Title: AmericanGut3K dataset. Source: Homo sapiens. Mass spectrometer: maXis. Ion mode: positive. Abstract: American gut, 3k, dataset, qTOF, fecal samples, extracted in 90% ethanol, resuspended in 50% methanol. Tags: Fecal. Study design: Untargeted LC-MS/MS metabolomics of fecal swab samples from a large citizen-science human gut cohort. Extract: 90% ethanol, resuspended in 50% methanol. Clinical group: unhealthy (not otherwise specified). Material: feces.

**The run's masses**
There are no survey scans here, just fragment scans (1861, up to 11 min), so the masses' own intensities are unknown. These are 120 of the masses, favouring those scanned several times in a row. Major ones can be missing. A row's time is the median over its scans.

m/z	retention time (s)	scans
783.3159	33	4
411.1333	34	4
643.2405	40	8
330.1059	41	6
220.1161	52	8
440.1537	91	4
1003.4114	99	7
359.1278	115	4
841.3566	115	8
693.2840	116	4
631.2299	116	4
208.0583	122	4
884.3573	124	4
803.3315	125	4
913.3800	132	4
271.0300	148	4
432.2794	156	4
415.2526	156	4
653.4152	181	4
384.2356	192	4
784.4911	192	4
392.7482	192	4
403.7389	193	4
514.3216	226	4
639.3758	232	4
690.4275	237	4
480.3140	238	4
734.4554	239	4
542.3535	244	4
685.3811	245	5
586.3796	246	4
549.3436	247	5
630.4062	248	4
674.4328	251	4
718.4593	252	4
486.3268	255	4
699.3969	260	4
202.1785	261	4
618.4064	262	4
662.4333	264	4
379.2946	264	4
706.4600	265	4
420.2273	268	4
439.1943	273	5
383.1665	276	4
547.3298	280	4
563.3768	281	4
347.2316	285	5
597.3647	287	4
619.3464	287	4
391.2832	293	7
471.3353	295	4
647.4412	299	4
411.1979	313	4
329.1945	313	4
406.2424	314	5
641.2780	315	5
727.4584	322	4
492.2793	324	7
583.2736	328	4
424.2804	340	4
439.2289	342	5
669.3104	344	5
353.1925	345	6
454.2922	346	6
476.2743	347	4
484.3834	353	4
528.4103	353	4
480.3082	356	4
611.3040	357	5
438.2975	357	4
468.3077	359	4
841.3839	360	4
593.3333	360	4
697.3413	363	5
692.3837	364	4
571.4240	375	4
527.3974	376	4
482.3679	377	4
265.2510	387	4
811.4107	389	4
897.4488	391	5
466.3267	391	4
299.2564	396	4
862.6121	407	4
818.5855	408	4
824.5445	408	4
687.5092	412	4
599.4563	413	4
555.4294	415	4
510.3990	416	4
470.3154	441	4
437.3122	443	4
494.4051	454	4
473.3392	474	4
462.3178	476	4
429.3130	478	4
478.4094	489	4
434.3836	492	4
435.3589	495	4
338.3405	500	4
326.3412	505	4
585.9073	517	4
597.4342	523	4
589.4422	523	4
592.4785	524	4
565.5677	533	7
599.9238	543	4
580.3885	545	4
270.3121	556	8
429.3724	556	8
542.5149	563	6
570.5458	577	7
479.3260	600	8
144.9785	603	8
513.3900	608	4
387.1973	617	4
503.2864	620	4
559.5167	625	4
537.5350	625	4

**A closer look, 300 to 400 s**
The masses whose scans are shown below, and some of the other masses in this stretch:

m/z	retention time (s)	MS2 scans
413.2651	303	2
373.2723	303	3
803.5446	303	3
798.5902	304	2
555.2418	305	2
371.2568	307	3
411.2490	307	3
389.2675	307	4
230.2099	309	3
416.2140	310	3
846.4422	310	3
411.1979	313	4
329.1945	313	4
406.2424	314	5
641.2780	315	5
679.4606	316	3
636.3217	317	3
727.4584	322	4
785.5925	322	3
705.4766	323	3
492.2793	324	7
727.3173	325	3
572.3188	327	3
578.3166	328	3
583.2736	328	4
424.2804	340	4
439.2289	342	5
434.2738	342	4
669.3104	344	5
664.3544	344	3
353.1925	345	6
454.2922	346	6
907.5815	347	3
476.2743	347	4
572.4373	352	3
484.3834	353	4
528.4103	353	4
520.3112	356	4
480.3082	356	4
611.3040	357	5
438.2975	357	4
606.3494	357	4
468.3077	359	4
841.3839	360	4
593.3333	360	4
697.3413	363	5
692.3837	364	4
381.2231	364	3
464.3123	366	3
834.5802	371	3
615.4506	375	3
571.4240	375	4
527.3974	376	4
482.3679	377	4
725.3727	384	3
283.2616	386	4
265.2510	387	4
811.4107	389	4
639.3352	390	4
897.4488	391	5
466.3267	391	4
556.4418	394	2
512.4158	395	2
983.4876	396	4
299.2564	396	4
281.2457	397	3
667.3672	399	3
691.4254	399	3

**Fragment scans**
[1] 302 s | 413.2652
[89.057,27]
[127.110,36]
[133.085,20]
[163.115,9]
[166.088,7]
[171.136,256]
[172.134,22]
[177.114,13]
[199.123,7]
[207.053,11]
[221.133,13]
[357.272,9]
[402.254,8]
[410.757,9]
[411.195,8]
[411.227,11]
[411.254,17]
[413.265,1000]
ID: Tentative composition C24H38NaO4+. This scan alone may not settle the call.

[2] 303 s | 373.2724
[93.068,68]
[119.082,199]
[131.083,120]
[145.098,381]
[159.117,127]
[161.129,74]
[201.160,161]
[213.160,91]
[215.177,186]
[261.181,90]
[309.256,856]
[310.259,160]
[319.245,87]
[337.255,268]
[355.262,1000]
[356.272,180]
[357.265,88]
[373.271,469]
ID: Composition C24H37O3+; not identified further. This scan alone may not settle the call. (p = 0.98).
Assigned peaks: 373.271 precursor; 356.272 C24H36O2+•; 355.262 C24H35O2+; 309.256 C23H33+; 159.117 C12H15+

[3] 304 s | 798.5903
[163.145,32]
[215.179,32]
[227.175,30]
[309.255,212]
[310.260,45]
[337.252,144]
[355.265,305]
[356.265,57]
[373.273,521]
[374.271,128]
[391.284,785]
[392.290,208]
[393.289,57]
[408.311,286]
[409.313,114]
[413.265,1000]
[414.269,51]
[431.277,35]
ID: Tentative composition C48H80NO8+. Another ion of the same compound would help confirm this. (p = 0.85).
Assigned peaks: 413.265 C26H37O4+; 408.311 C24H42NO4+; 391.284 C24H39O4+; 373.273 C24H37O3+; 355.265 C24H35O2+; 337.252 C24H33O+

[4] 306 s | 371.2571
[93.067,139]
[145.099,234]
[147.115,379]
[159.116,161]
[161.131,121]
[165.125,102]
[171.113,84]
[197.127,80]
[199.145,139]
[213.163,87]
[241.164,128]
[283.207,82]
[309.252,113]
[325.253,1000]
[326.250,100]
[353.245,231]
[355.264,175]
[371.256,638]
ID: Composition C24H35O3+; not identified further. This scan alone may not settle the call.

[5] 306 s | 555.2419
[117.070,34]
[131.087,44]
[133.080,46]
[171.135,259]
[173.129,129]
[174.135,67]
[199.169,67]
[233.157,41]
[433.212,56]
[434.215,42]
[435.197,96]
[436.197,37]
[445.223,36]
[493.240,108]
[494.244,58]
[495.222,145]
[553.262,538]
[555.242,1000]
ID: Tentative composition C25H40NaO12+. Another ion of the same compound would help confirm this.

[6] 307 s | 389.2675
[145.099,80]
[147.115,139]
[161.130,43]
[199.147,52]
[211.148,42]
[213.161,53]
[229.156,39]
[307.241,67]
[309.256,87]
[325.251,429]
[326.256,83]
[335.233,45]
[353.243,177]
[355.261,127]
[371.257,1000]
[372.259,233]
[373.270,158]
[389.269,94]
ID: Composition C24H37O4+; not identified further. (p = 1.00).
Assigned peaks: 389.269 precursor; 371.257 C24H35O3+; 325.251 C23H33O+; 309.256 C23H33+; 307.241 C23H31+; 211.148 C16H19+; 199.147 C15H19+

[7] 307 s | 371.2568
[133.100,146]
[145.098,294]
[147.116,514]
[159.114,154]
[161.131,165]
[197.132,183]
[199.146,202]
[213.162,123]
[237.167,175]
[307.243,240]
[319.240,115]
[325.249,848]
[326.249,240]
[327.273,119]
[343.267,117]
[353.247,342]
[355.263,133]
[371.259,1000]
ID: Composition C24H35O3+; not identified further. This scan alone may not settle the call.

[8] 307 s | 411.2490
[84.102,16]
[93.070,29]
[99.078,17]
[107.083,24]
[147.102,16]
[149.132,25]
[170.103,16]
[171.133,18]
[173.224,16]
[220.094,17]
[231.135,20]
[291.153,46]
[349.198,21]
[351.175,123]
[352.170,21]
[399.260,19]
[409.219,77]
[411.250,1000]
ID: Tentative composition C24H36NaO4+. This scan alone may not settle the call.

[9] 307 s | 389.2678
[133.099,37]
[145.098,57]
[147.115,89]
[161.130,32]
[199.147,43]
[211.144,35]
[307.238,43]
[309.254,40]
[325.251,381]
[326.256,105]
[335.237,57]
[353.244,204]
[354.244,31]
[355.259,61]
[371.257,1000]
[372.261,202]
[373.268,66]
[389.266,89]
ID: Composition C24H37O4+; not identified further. This scan alone may not settle the call. (p = 0.97).
Assigned peaks: 389.266 precursor; 371.257 C24H35O3+; 335.237 C24H31O+; 325.251 C23H33O+; 199.147 C15H19+

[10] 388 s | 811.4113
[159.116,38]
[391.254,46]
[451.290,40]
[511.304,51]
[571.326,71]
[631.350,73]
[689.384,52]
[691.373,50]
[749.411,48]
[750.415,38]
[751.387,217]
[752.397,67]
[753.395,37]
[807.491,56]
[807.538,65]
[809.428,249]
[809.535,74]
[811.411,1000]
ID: Tentative composition C41H63O16+. This scan alone may not settle the call. (p = 0.78).
Chance of each structure for C41H62O16 [M+H]+: CCOCC1C2(C)CCC3C(C)(C(OC(C)=O)C(OC(C)=O)C4(C)C3(O)CC(C)C3OC34C(=O)OC)C2C(OC(C)=O)C(OC(C)=O)C1(COC)C(C)OC(C)=O: 8%; CCOCC1(C(C)OC(C)=O)C(OC(C)=O)C(OC(C)=O)C2C(C)(CCC3C2(C)C(OC(C)=O)C(OC(C)=O)C2(C)C3(O)CC(C)C3OC32C(=O)OC)C1COC: 7%; other: 85%
Assigned peaks: 811.411 precursor; 752.397 C39H60O14+•; 751.387 C39H59O14+; 750.415 C40H62O13+•; 749.411 C40H61O13+; 689.384 C38H57O11+; 571.326 C33H47O8+; 511.304 C31H43O6+; 451.290 C22H43O9+; 159.116 C12H15+

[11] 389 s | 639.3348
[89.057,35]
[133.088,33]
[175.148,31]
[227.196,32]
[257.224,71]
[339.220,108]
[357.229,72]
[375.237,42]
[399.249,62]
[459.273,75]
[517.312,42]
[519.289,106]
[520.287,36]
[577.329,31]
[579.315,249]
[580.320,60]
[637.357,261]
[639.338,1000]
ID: Tentative composition C31H52NaO12+. This scan alone may not settle the call. (p = 0.81).
Assigned peaks: 639.338 precursor; 519.289 C27H44NaO8+; 459.273 C25H40NaO6+; 399.249 C23H36NaO4+; 375.237 C19H35O7+; 175.148 C13H19+

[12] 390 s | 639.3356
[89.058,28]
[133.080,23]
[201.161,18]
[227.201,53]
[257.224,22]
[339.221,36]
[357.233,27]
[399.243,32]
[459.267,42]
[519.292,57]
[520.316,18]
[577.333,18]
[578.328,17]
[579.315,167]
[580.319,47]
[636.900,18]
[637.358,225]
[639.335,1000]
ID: Tentative composition C31H52NaO12+. This scan alone may not settle the call.

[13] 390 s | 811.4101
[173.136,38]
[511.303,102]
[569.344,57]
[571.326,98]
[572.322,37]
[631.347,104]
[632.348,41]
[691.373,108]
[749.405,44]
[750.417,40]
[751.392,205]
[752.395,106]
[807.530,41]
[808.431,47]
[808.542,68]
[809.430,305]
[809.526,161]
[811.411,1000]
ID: Tentative composition C39H64NaO16+. This scan alone may not settle the call.

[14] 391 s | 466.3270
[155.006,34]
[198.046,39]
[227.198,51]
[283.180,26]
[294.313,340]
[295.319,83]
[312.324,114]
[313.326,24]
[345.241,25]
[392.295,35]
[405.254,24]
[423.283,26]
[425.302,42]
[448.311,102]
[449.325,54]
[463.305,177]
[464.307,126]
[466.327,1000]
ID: Composition C23H49NO6P+; not identified further. This scan alone may not settle the call.

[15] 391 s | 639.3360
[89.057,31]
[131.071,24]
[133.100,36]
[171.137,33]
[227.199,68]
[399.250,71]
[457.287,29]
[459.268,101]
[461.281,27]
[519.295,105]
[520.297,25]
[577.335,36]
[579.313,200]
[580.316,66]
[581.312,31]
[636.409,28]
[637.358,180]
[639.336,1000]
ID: Tentative composition C31H52NaO12+. This scan alone may not settle the call. (p = 0.79).
Assigned peaks: 639.336 precursor; 579.313 C29H48NaO10+; 577.335 C30H50NaO9+; 519.295 C29H43O8+; 459.268 C25H40NaO6+; 399.250 C23H36NaO4+; 227.199 C14H27O2+; 171.137 C10H19O2+; 133.100 C10H13+

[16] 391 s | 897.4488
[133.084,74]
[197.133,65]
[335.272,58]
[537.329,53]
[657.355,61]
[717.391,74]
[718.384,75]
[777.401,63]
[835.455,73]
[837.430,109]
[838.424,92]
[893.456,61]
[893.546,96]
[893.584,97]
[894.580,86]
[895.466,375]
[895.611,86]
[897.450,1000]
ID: Tentative composition C43H70NaO18+. This scan alone may not settle the call.

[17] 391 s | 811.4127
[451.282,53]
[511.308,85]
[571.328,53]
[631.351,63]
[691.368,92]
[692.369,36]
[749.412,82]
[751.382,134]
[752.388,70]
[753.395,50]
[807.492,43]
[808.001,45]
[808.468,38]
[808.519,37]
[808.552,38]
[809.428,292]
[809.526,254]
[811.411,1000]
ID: Tentative composition C41H63O16+. This scan alone may not settle the call.

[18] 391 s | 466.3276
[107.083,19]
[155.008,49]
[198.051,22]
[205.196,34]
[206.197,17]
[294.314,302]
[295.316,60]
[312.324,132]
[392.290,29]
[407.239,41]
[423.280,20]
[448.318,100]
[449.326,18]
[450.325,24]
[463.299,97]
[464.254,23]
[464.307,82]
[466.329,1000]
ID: Composition C23H49NO6P+; not identified further. This scan alone may not settle the call. (p = 0.96).
Assigned peaks: 466.329 precursor; 448.318 C23H47NO5P+; 392.290 C20H43NO4P+; 312.324 C20H42NO+; 294.314 C20H40N+; 205.196 C15H25+

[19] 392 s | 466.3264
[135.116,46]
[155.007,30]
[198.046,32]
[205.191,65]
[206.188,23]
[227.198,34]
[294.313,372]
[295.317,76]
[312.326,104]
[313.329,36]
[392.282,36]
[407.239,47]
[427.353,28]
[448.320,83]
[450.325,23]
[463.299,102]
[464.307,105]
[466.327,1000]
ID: Tentative composition C23H49NO6P+. This scan alone may not settle the call.

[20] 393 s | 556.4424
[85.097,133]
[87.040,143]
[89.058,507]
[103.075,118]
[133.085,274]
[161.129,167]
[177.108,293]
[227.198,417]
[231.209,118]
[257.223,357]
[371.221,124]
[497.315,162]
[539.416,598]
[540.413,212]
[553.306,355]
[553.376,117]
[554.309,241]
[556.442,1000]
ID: Ion C28H62NO9+, likely [M+NH4]+ of C28H58O9; structure open.

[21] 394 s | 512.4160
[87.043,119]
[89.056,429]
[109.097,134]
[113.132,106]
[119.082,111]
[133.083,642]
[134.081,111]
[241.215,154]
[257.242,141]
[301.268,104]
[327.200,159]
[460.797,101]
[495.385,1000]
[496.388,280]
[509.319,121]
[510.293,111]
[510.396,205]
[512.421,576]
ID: By mass alone: 134.081 C5H12NO3+, 113.132 C8H17+.

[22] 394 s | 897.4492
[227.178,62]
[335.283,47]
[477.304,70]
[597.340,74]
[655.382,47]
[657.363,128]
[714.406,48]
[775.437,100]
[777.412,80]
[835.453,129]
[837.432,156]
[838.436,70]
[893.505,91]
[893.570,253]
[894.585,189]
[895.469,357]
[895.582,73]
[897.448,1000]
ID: Tentative composition C43H70NaO18+. This scan alone may not settle the call.

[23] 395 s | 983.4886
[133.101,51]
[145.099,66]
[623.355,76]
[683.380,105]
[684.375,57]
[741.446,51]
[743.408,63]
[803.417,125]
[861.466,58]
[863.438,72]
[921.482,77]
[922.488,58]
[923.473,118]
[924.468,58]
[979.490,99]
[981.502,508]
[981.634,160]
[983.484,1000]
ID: Tentative composition C47H76NaO20+. This scan alone may not settle the call.

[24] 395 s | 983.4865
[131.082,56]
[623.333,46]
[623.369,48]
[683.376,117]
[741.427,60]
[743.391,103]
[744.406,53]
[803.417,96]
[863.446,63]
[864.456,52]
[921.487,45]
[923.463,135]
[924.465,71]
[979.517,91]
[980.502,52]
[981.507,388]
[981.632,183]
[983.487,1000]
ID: Tentative composition C47H76NaO20+. This scan alone may not settle the call.

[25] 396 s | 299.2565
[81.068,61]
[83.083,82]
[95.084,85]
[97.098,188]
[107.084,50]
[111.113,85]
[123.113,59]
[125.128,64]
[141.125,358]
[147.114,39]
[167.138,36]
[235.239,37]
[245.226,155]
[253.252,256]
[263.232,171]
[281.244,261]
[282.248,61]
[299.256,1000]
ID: Composition C18H35O3+; not identified further. This scan alone may not settle the call.

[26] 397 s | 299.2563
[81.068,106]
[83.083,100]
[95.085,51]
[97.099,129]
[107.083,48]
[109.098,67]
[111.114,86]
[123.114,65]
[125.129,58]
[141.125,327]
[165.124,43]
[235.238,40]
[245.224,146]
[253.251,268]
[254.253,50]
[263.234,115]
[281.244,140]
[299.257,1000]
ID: Composition C18H35O3+; not identified further. This scan alone may not settle the call.

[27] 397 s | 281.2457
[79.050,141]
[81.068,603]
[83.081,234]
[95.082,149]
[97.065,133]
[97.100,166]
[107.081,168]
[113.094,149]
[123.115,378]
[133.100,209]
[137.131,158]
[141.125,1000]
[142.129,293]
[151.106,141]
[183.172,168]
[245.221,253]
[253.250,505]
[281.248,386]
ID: Composition C18H33O2+; not identified further. This scan alone may not settle the call. Some main peaks are unassigned, so the spectrum may be mixed.

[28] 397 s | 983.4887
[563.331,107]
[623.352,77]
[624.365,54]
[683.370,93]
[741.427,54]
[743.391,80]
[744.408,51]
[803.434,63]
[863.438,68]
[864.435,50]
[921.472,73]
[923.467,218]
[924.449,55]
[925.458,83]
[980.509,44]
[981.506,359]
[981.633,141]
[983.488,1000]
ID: Losses from the precursor: C2H4O2 to 923.467.

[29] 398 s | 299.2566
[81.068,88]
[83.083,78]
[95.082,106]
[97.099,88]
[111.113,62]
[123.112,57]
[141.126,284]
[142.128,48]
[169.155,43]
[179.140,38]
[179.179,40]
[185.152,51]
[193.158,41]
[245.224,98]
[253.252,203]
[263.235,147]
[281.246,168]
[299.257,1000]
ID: Composition C18H35O3+; not identified further. This scan alone may not settle the call.

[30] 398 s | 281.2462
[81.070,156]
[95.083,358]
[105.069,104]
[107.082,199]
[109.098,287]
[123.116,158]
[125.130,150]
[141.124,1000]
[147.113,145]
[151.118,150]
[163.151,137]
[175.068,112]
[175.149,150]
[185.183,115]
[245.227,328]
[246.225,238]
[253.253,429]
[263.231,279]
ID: Tentative composition C18H33O2+. Some main peaks are unassigned, so the spectrum may be mixed.

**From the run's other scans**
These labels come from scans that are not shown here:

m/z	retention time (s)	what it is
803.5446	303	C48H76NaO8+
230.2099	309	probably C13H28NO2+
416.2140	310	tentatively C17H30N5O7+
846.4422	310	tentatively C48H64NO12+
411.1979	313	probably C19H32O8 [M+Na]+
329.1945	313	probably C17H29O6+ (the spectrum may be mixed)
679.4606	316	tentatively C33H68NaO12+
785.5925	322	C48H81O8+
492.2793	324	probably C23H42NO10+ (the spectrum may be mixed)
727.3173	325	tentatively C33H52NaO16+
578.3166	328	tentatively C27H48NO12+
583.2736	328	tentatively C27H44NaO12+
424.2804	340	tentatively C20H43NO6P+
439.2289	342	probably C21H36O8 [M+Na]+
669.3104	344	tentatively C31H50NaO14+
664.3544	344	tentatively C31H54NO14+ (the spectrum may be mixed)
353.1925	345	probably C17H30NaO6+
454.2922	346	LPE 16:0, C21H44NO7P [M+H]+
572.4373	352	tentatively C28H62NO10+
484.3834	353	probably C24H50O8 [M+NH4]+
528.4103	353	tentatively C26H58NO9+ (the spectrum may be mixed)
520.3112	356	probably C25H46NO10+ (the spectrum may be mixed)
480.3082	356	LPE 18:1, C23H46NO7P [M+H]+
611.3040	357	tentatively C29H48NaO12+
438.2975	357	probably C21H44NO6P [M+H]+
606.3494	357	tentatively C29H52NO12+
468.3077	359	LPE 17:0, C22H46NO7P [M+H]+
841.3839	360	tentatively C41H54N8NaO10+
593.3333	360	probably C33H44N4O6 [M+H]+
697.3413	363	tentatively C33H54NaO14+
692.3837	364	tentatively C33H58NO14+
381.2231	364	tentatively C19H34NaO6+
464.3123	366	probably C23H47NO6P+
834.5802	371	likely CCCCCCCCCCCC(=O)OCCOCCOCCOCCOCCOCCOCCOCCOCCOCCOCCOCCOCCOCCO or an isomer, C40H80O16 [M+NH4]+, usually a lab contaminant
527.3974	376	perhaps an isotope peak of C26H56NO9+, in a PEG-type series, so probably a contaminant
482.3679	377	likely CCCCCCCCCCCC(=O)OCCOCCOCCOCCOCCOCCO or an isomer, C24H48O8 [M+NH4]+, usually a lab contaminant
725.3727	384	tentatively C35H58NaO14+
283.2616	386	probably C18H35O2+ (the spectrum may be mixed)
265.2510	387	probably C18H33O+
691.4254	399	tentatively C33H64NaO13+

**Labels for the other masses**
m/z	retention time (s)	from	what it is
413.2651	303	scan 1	tentatively C24H38NaO4+
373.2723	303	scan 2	probably C24H37O3+
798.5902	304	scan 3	tentatively C48H80NO8+
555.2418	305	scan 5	tentatively C25H40NaO12+
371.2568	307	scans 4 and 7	probably C24H35O3+
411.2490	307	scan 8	tentatively C24H36NaO4+
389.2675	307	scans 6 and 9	C24H37O4+
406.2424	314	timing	probably [M+NH4]+ of the molecule that gives 411.1979 (C19H32O8)
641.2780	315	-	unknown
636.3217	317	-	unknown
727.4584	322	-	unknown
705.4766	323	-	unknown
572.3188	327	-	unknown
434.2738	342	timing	probably [M+NH4]+ of the molecule that gives 439.2289 (C21H36O8)
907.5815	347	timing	probably [2M+H]+ of the molecule that gives 454.2922 (LPE 16:0)
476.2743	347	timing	probably [M+Na]+ of the molecule that gives 454.2922 (LPE 16:0)
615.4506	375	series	likely a PEG-type polymer or detergent, one of a series 44.026 Da apart in neutral mass
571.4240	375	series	likely a PEG-type polymer or detergent, one of a series 44.026 Da apart in neutral mass
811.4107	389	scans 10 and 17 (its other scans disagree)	tentatively C41H63O16+
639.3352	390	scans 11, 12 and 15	tentatively C31H52NaO12+
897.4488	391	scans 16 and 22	tentatively C43H70NaO18+
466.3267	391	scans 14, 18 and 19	probably C23H49NO6P+
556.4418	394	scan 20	probably C28H58O9 [M+NH4]+
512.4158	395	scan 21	unknown
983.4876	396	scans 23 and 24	tentatively C47H76NaO20+
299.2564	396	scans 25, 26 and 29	probably C18H35O3+
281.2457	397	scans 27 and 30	probably C18H33O2+ (the spectrum may be mixed)
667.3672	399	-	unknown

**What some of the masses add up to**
- At 313 s, 2 masses probably come from one molecule, C19H32O8: 411.1979 [M+Na]+ and 406.2424 [M+NH4]+.
- At 342 s, 2 masses probably come from one molecule, C21H36O8: 439.2289 [M+Na]+ and 434.2738 [M+NH4]+.
- At 346 s, 3 masses probably come from one molecule, LPE 16:0 (C21H44NO7P): 454.2922 [M+H]+, 476.2743 [M+Na]+ and 907.5815 [2M+H]+.